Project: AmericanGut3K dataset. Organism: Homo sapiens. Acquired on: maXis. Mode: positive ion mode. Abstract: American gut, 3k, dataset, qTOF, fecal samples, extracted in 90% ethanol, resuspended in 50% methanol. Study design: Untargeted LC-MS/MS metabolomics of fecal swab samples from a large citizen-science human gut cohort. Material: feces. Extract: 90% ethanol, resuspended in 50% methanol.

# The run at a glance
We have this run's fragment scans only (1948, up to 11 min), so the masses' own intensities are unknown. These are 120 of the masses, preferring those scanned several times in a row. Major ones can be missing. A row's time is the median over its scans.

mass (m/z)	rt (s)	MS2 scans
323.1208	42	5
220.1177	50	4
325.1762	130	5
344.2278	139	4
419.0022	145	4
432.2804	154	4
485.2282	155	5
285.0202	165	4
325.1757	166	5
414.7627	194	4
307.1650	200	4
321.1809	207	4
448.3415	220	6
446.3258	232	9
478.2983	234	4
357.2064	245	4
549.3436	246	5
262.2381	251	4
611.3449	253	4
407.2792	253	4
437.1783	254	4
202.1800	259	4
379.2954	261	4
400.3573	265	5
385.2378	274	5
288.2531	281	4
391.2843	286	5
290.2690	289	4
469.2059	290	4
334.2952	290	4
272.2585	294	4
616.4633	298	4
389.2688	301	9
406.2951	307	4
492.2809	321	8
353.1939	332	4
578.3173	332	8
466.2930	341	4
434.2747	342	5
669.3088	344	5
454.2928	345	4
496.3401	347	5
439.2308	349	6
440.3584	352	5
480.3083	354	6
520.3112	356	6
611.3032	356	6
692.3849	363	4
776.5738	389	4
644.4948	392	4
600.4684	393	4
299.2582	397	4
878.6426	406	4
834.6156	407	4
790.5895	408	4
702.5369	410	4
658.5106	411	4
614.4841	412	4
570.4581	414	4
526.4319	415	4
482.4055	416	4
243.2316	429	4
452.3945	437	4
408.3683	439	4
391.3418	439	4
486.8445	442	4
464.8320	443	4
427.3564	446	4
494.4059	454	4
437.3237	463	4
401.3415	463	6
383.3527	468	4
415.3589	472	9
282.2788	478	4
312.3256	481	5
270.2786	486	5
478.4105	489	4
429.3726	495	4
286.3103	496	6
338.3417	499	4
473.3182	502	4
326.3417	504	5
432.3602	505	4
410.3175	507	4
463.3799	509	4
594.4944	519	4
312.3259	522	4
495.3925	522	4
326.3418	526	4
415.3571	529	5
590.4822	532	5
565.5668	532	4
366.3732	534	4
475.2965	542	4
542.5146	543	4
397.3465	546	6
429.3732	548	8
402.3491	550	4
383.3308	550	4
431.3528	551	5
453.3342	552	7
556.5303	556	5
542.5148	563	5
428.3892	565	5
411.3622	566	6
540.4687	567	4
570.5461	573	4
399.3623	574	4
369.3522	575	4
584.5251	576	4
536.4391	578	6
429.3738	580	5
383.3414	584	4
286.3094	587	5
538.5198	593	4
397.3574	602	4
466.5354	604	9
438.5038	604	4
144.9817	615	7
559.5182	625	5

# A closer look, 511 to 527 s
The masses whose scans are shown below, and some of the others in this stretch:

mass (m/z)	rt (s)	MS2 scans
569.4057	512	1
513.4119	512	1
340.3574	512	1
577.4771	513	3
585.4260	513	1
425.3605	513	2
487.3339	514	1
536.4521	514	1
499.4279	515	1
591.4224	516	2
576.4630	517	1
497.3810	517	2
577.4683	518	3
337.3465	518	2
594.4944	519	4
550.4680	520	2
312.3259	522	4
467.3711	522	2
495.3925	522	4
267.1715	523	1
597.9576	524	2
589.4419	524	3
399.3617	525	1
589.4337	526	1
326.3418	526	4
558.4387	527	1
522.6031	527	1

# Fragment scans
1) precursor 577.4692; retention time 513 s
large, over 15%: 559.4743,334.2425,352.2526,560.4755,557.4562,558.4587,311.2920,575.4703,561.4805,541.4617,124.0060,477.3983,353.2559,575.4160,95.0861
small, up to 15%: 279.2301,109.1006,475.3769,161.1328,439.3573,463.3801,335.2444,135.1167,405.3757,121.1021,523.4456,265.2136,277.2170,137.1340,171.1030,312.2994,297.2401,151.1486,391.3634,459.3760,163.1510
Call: Best ion formula, uncertain: C32H65O8+. A better scan would help confirm this. Much of the strong signal is not assigned to this ion.

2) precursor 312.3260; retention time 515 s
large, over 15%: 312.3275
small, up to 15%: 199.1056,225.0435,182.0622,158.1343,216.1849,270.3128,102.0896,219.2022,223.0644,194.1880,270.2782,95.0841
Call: Best ion formula, uncertain: C20H42NO+.

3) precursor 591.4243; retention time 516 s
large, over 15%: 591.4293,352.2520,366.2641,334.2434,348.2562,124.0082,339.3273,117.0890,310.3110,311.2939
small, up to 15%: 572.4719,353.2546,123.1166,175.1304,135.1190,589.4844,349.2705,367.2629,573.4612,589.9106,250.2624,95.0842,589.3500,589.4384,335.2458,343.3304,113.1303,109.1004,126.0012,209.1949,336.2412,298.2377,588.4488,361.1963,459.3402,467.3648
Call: Low-mass fragments fit 123.1166 C9H15+, 109.1004 C8H13+.

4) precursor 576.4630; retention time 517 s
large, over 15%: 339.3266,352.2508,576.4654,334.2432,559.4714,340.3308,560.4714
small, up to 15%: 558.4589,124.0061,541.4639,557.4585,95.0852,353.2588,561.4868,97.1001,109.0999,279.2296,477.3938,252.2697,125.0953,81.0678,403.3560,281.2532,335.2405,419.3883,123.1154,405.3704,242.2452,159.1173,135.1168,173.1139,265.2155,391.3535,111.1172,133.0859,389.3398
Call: [M+H]+ of C32H65NO5S; a weak lead is Sulfobacin B, CC(C)CCCCCCCCCCCC(=O)NC(CS(=O)(=O)O)C(O)CCCCCCCCCCCC(C)C or something close to it.

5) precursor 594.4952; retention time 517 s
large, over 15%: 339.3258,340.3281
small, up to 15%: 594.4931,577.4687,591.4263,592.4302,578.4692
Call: Likely formula C32H64O8 ([M+NH4]+, ion C32H68NO8+). Much of the strong signal is not assigned to this ion.

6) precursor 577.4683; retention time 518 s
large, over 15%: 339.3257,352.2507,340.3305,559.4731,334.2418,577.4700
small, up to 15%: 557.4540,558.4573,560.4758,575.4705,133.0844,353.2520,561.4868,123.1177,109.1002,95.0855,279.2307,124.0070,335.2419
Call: Elutes with scan 5, and together they fit one molecule, C32H64O8, as [M+NH4]+ there and [M+H]+ here. So this ion is probably C32H65O8+.
Peaks:
- 339.3257: C22H43O2+
- 577.4700: C32H65O8+ (precursor)

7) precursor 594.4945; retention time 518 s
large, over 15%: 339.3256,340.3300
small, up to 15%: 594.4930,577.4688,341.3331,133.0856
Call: Likely formula C32H64O8 ([M+NH4]+, ion C32H68NO8+). Much of the strong signal is not assigned to this ion.

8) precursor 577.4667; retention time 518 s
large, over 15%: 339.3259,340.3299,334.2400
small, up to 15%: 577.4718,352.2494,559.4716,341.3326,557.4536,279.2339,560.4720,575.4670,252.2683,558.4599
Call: Appears at about the same time as scan 5, and the two masses fit one molecule, C32H64O8, as [M+NH4]+ there and [M+H]+ here. That would make the ion C32H65O8+.
Candidates for C32H64O8 [M+H]+, with the chance of each:
- CCCCCCCCCCCCCCCCCC(=O)OCCCCOCCOCCOCCOCCOCCO 0.19
- CCCCCCCCCCCCCCCCCCCC(=O)OCCOCCOCCOCCOCCOCCO (in silico) 0.13
- CCCCCCCCC=CCCCCCCCCOCCOCCOCCOCCOCCOCCOCCO 0.03
- something else 0.65
Peaks:
- 339.3259: C22H43O2+

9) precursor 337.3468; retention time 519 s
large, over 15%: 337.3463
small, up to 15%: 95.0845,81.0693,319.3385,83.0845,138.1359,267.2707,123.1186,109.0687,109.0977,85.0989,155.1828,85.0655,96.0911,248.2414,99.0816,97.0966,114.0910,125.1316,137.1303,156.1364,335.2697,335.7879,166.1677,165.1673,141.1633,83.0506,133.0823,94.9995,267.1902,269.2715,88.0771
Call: Best ion formula, uncertain: C23H45O+.

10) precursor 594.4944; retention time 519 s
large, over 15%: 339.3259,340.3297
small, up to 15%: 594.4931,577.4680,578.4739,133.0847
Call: Likely formula C32H64O8 ([M+NH4]+, ion C32H68NO8+). Much of the strong signal is not assigned to this ion.

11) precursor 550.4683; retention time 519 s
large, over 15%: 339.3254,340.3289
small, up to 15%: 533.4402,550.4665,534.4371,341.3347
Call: Likely formula C30H60O7 ([M+NH4]+, ion C30H64NO7+). Much of the strong signal is not assigned to this ion.

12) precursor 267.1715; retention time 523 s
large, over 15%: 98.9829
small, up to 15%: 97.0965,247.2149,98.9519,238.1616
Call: The ion is C12H28O4P+. Class: Organic phosphoric acids and derivatives.
Candidates for C12H27O4P [M+H]+, with the chance of each:
- Tributyl phosphate, CCCCOP(=O)(OCCCC)OCCCC 0.34
- Triisobutyl phosphate, CC(C)COP(=O)(OCC(C)C)OCC(C)C 0.05
- something else 0.61
Peaks:
- 98.9829: H4O4P+

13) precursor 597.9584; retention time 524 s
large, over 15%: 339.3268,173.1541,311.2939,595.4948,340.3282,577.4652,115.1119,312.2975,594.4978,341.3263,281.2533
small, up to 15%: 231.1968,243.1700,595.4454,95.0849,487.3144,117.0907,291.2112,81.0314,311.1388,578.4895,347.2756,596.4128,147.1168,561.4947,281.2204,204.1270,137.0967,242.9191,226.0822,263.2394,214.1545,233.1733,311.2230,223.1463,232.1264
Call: Low-mass fragments fit 173.1541 C10H21O2+, 147.1168 C11H15+, 137.0967 C9H13O+, 115.1119 C7H15O+, 95.0849 C7H11+.

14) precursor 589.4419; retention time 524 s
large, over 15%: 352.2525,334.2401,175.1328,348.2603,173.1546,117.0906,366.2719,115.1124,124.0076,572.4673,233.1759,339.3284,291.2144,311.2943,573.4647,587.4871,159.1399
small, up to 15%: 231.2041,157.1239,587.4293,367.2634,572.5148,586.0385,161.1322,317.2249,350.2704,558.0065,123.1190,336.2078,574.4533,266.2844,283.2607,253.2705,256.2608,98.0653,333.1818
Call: Best ion formula, uncertain: C36H61O6+. A better scan would help confirm this. Much of the strong signal is not assigned to this ion.

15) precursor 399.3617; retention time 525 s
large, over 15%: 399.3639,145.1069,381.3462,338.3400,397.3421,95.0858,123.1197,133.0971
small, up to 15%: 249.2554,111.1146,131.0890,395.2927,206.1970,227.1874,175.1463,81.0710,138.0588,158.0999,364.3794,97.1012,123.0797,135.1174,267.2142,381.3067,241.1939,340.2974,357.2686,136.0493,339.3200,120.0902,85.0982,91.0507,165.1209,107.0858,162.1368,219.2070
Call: Best ion formula, uncertain: C28H47O+.

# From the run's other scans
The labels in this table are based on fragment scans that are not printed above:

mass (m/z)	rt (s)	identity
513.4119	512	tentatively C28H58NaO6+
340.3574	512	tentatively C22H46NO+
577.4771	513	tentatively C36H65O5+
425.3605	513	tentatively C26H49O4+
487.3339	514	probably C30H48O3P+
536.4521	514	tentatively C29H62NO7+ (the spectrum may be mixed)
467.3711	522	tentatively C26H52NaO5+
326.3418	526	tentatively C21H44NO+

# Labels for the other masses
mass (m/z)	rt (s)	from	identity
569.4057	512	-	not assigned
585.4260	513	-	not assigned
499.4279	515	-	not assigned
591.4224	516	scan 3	not assigned
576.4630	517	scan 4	tentatively Sulfobacin B or an isomer, C32H65NO5S [M+H]+
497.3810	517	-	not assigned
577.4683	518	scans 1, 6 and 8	probably C32H64O8 [M+H]+
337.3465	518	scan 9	tentatively C23H45O+
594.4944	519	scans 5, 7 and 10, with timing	probably [M+NH4]+ of the molecule that gives 577.4683 (C32H64O8)
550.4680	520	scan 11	probably C30H60O7 [M+NH4]+ (the spectrum may be mixed)
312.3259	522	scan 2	tentatively C20H42NO+
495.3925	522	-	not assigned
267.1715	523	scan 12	C12H28O4P+
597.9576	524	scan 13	not assigned
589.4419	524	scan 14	tentatively C36H61O6+ (the spectrum may be mixed)
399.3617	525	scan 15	tentatively C28H47O+
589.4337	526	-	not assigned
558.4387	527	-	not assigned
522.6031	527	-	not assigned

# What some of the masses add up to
- At 518 s, 2 masses probably come from one molecule, C32H64O8: 577.4683 [M+H]+ and 594.4944 [M+NH4]+.